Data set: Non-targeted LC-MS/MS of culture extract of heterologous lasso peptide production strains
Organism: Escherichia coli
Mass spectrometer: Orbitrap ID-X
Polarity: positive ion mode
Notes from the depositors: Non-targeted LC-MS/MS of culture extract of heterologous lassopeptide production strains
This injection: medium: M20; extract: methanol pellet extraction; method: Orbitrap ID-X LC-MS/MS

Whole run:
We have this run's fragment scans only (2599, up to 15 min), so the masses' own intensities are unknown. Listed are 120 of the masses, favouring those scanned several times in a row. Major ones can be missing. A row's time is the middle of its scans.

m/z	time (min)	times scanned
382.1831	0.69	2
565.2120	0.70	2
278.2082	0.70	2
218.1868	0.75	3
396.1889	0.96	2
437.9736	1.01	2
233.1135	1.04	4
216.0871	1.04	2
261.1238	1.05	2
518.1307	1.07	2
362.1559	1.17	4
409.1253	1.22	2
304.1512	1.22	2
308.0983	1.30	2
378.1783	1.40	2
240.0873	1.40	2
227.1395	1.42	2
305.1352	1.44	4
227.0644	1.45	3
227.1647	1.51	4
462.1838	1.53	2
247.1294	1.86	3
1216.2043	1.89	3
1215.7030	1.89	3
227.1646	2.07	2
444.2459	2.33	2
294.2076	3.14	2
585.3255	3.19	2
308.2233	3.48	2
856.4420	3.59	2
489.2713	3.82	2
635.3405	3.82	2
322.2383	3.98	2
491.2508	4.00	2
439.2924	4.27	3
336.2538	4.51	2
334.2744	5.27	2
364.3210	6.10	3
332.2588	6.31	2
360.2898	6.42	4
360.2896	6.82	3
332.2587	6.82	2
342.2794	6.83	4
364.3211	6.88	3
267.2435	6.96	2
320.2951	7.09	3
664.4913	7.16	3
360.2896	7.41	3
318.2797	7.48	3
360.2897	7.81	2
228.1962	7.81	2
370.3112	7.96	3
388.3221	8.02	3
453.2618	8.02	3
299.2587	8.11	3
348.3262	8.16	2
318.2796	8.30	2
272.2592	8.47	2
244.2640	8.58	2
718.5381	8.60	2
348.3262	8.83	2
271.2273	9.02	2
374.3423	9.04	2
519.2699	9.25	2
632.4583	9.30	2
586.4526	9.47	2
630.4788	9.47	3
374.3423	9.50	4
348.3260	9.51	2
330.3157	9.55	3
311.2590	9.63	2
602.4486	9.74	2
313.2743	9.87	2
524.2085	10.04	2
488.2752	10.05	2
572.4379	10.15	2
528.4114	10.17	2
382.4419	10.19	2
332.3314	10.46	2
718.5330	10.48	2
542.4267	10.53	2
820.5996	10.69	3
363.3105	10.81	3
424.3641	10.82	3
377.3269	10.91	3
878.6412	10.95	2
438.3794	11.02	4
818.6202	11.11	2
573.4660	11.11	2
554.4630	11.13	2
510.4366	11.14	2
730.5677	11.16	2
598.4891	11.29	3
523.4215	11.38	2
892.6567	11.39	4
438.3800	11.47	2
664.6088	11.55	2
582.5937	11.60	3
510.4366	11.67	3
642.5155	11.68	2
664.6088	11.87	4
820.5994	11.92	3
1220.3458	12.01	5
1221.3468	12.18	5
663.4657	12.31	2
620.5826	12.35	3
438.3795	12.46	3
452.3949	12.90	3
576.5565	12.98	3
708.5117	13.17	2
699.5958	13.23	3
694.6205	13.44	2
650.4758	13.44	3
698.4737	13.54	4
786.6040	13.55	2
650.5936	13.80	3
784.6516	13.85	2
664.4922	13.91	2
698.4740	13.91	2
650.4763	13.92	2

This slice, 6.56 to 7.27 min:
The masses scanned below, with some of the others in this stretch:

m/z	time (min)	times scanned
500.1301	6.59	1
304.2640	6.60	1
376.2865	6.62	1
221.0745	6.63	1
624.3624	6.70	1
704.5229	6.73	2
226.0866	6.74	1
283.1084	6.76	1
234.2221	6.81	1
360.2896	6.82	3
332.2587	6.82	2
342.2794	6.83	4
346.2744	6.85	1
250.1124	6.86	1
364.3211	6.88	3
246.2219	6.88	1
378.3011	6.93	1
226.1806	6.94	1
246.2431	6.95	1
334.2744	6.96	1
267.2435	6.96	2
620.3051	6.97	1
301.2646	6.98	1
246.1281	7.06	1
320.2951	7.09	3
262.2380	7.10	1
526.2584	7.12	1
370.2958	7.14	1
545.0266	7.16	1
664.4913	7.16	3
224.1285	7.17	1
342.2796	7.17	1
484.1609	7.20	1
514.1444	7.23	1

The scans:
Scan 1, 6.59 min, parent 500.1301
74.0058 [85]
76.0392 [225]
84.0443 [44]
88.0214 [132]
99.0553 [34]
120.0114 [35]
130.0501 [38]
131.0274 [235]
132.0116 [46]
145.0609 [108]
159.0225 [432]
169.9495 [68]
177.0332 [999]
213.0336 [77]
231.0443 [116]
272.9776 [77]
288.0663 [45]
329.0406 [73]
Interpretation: By mass alone: 145.0609 C5H9N2O3+, 76.0392 C2H6NO2+.

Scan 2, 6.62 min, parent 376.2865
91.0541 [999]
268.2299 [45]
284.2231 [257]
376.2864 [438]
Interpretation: Composition C23H38NO3+; not identified further.
Assigned peaks:
376.2864 = C23H38NO3+ (precursor)
91.0541 = C7H7+

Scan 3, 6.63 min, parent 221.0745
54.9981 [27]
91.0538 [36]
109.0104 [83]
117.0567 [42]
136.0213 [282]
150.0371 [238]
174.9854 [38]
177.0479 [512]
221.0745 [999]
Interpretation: [M+H]+ of C11H12N2OS: 2-(4-Morpholinyl)benzothiazole, c1ccc2sc(N3CCOCC3)nc2c1. Class: Benzothiazoles.
Structure candidates for C11H12N2OS [M+H]+, most likely first:
0.92 2-(4-Morpholinyl)benzothiazole, c1ccc2sc(N3CCOCC3)nc2c1
0.08 something else
Assigned peaks:
221.0745 = C11H13N2OS+ (precursor)
177.0479 = C9H9N2S+
150.0371 = C8H8NS+
136.0213 = C7H6NS+ from *c1nc2ccccc2s1
109.0104 = C6H5S+
91.0538 = C7H7+

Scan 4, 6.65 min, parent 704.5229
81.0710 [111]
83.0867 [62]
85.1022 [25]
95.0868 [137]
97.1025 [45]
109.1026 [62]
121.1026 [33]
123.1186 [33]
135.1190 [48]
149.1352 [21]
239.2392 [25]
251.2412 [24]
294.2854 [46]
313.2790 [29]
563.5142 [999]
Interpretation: Composition C38H75NO8P+; not identified further. Class: Glycerophospholipids.
Assigned peaks:
563.5142 = C33H72O4P+

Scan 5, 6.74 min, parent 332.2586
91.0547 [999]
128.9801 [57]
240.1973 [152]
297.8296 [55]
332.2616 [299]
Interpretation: Composition C21H34NO2+; not identified further.
Assigned peaks:
332.2616 = C21H34NO2+ (precursor)
91.0547 = C7H7+

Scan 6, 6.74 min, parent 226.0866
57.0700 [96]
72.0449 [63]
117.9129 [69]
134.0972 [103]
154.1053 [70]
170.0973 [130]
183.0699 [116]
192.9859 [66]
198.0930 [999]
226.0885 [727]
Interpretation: By mass alone: 72.0449 C3H6NO+, 57.0700 C4H9+.

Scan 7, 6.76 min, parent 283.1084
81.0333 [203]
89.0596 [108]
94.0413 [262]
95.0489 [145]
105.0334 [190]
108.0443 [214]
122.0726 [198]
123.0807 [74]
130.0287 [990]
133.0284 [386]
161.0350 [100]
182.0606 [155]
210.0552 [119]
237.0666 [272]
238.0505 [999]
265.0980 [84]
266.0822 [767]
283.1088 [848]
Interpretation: C16H15N2O3+; most likely C16H14N2O3 as [M+H]+. No structure assigned.
Assigned peaks:
283.1088 = C16H15N2O3+ (precursor)
265.0980 = C16H13N2O2+
238.0505 = C14H8NO3+
237.0666 = C14H9N2O2+
210.0552 = C13H8NO2+
182.0606 = C12H8NO+
161.0350 = C8H5N2O2+
133.0284 = C8H5O2+
123.0807 = C8H11O+
122.0726 = C8H10O+•
108.0443 = C6H6NO+
105.0334 = C7H5O+
95.0489 = C6H7O+
94.0413 = C6H6O+•
81.0333 = C5H5O+

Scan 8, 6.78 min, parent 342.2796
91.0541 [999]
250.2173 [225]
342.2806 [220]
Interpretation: Composition C23H36NO+; not identified further.
Assigned peaks:
342.2806 = C23H36NO+ (precursor)
250.2173 = C16H28NO+
91.0541 = C7H7+

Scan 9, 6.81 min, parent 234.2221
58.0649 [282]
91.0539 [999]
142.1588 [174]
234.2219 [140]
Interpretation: C16H28N+; most likely C16H27N as [M+H]+. No structure assigned. Class: Benzene and substituted derivatives.
Assigned peaks:
234.2219 = C16H28N+ (precursor)
142.1588 = C9H20N+
91.0539 = C7H7+
58.0649 = C3H8N+

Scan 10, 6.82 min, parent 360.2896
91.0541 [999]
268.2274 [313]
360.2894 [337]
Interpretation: Composition C23H38NO2+; not identified further. Class: Benzene and substituted derivatives.
Assigned peaks:
360.2894 = C23H38NO2+ (precursor)
268.2274 = C16H30NO2+
91.0541 = C7H7+

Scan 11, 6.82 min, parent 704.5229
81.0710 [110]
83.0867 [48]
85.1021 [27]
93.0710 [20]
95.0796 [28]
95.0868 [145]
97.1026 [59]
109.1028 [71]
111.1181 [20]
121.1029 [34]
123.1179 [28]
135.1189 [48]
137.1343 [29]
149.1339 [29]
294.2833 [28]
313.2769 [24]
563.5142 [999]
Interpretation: Composition C38H75NO8P+; not identified further.
Assigned peaks:
563.5142 = C33H72O4P+

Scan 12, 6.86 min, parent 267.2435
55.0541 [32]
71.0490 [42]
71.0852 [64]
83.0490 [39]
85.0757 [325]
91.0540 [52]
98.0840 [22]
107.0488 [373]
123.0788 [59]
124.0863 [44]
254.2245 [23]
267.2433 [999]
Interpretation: C16H31N2O+ fits the precursor's mass; [M+H]+ of C16H30N2O. Structure not assigned.
Assigned peaks:
267.2433 = C16H31N2O+ (precursor)
107.0488 = C7H7O+
91.0540 = C7H7+
85.0757 = C4H9N2+
83.0490 = C5H7O+
71.0852 = C5H11+
71.0490 = C4H7O+
55.0541 = C4H7+

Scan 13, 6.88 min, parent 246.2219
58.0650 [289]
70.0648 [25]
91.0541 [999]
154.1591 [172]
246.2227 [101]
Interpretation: Composition C17H28N+; not identified further.
Assigned peaks:
246.2227 = C17H28N+ (precursor)
154.1591 = C10H20N+
91.0541 = C7H7+
58.0650 = C3H8N+

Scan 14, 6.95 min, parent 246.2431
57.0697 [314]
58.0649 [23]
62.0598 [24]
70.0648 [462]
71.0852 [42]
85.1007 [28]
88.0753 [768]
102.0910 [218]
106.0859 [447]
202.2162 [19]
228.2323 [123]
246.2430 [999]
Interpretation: Composition C14H32NO2+; not identified further.
Assigned peaks:
246.2430 = C14H32NO2+ (precursor)
228.2323 = C14H30NO+
71.0852 = C5H11+
57.0697 = C4H9+

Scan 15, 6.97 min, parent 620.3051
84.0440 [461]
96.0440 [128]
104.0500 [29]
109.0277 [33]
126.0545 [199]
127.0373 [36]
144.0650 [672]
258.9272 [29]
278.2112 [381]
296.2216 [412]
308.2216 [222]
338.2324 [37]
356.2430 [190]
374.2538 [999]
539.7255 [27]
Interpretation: Tentative composition C30H47NNaO11+. This ion alone may not settle the call.
Assigned peaks:
374.2538 = C19H36NO6+
356.2430 = C19H34NO5+
308.2216 = C18H30NO3+
296.2216 = C17H30NO3+
278.2112 = C17H28NO2+
144.0650 = C6H10NO3+
126.0545 = C6H8NO2+
96.0440 = C5H6NO+
84.0440 = C4H6NO+

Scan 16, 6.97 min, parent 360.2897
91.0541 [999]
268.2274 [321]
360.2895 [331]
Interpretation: Composition C23H38NO2+; not identified further.
Assigned peaks:
360.2895 = C23H38NO2+ (precursor)
268.2274 = C16H30NO2+
91.0541 = C7H7+

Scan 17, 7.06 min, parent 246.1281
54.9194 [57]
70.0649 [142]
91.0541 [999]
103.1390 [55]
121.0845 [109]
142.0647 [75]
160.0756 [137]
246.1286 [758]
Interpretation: Composition C18H16N+; not identified further.
Structure candidates, most likely first:
0.13 1-benzyl-4-phenylpyridin-1-ium, c1ccc(C[n+]2ccc(-c3ccccc3)cc2)cc1 as [M]+
0.04 3-phenyl-1-quinolin-2-ylpropan-1-ol, OC(CCc1ccccc1)c1ccc2ccccc2n1 as [M+H-H2O]+
0.83 something else
Assigned peaks:
246.1286 = C18H16N+ (precursor)
142.0647 = C10H8N+
91.0541 = C7H7+
70.0649 = C4H8N+

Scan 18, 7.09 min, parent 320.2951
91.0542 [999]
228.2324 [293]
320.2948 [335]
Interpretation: Composition C21H38NO+; not identified further. Class: Benzene and substituted derivatives.
Structure candidates for C21H38NO [M]+, most likely first:
0.18 benzyl-(2-hydroxydodecyl)-dimethylazanium, CCCCCCCCCCC(O)C[N+](C)(C)Cc1ccccc1
0.12 benzyl-(12-hydroxydodecyl)-dimethylazanium, C[N+](C)(CCCCCCCCCCCCO)Cc1ccccc1
0.05 benzyl-(11-hydroxydodecyl)-dimethylazanium, CC(O)CCCCCCCCCC[N+](C)(C)Cc1ccccc1
0.65 something else
Assigned peaks:
320.2948 = C21H38NO+ (precursor)
228.2324 = C14H30NO+
91.0542 = C7H7+

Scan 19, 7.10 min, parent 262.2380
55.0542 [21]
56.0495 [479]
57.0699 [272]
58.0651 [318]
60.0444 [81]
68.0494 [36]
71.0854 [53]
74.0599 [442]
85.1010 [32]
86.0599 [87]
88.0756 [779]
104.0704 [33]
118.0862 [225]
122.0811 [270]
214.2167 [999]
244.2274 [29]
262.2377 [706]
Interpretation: Composition C14H32NO3+; not identified further.
Assigned peaks:
262.2377 = C14H32NO3+ (precursor)
214.2167 = C13H28NO+
122.0811 = C4H12NO3+
118.0862 = C5H12NO2+
88.0756 = C4H10NO+
86.0599 = C4H8NO+
74.0599 = C3H8NO+
71.0854 = C5H11+
60.0444 = C2H6NO+
58.0651 = C3H8N+
57.0699 = C4H9+
56.0495 = C3H6N+

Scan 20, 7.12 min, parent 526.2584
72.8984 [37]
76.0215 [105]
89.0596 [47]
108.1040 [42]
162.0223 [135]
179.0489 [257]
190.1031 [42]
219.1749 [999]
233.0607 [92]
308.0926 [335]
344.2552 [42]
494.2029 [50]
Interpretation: C25H40N3O7S+; most likely C25H39N3O7S as [M+H]+. No structure assigned. Class: Carboxylic acids and derivatives.
Assigned peaks:
219.1749 = C15H23O+
162.0223 = C5H8NO3S+
76.0215 = C2H6NS+

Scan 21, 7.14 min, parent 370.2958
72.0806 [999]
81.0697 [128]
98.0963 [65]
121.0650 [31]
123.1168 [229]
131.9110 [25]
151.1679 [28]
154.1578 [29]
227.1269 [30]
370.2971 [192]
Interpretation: [M+H]+, C21H39NO4, COC(=O)CCCCCCCCC(=O)OC1CC(C)(C)N(C)C(C)(C)C1, Methyl 1,2,2,6,6-pentamethyl-4-piperidinyl sebacate [level 2].
Assigned peaks:
370.2971 = C21H40NO4+ (precursor)
123.1168 = C9H15+
98.0963 = C6H12N+
81.0697 = C6H9+
72.0806 = C4H10N+

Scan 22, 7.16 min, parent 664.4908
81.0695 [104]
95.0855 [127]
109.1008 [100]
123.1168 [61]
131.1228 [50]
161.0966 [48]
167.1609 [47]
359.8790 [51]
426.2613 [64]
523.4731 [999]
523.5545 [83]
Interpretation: Level 3: PE 30:0 | C35H70NO8P | [M+H]+.
Assigned peaks:
523.4731 = C33H63O4+
426.2613 = C19H41NO7P+
161.0966 = C11H13O+
123.1168 = C9H15+
109.1008 = C8H13+
95.0855 = C7H11+
81.0695 = C6H9+

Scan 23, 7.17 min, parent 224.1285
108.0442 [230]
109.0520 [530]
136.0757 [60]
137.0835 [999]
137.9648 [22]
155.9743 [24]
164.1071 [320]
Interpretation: Composition C12H18NO3+; not identified further. Class: Carboxylic acids and derivatives.
Assigned peaks:
164.1071 = C10H14NO+
137.0835 = C8H11NO+•
136.0757 = C8H10NO+
109.0520 = C6H7NO+•
108.0442 = C6H6NO+

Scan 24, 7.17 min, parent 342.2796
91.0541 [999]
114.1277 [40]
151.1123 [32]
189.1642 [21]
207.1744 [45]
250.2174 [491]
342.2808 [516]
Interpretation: Composition C23H36NO+; not identified further.
Assigned peaks:
342.2808 = C23H36NO+ (precursor)
207.1744 = C14H23O+
114.1277 = C7H16N+
91.0541 = C7H7+

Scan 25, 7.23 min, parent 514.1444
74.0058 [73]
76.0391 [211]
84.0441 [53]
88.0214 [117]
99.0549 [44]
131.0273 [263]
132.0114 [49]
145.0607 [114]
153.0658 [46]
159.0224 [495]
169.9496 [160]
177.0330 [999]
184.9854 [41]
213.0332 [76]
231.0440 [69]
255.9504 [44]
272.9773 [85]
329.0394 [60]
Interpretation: By mass alone: 145.0607 C5H9N2O3+, 84.0441 C4H6NO+, 76.0391 C2H6NO2+.

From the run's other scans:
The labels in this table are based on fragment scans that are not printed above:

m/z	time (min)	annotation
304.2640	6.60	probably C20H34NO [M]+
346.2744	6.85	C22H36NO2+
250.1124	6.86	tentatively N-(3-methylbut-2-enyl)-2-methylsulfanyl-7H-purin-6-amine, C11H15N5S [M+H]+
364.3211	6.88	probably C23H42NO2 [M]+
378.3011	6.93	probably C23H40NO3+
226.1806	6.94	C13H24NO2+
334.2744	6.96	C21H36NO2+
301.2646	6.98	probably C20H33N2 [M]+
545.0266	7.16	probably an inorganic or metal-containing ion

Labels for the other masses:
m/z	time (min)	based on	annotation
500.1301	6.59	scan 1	unknown
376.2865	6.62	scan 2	C23H38NO3+
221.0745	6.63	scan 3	2-(4-Morpholinyl)benzothiazole, C11H12N2OS [M+H]+, usually a lab contaminant
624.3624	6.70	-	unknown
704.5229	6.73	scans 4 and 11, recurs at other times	C38H75NO8P+ (perhaps background, or a peak's tail)
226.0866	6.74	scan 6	unknown
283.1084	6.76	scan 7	probably C16H14N2O3 [M+H]+
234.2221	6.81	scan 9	probably C16H27N [M+H]+
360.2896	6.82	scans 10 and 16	C23H38NO2+
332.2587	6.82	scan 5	C21H34NO2+
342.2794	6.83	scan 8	C23H36NO+
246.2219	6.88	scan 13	C17H28N+
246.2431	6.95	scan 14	C14H32NO2+
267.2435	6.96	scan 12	probably C16H30N2O [M+H]+
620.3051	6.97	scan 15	tentatively C30H47NNaO11+
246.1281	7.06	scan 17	C18H16N+
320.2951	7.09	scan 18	C21H38NO+
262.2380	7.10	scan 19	C14H32NO3+
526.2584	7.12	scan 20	probably C25H39N3O7S [M+H]+
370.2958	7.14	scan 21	putatively Methyl 1,2,2,6,6-pentamethyl-4-piperidinyl sebacate, C21H39NO4 [M+H]+, usually a lab contaminant
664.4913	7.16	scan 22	PE 30:0, C35H70NO8P [M+H]+
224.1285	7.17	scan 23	C12H18NO3+
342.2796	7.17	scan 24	C23H36NO+
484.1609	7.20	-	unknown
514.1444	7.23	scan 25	unknown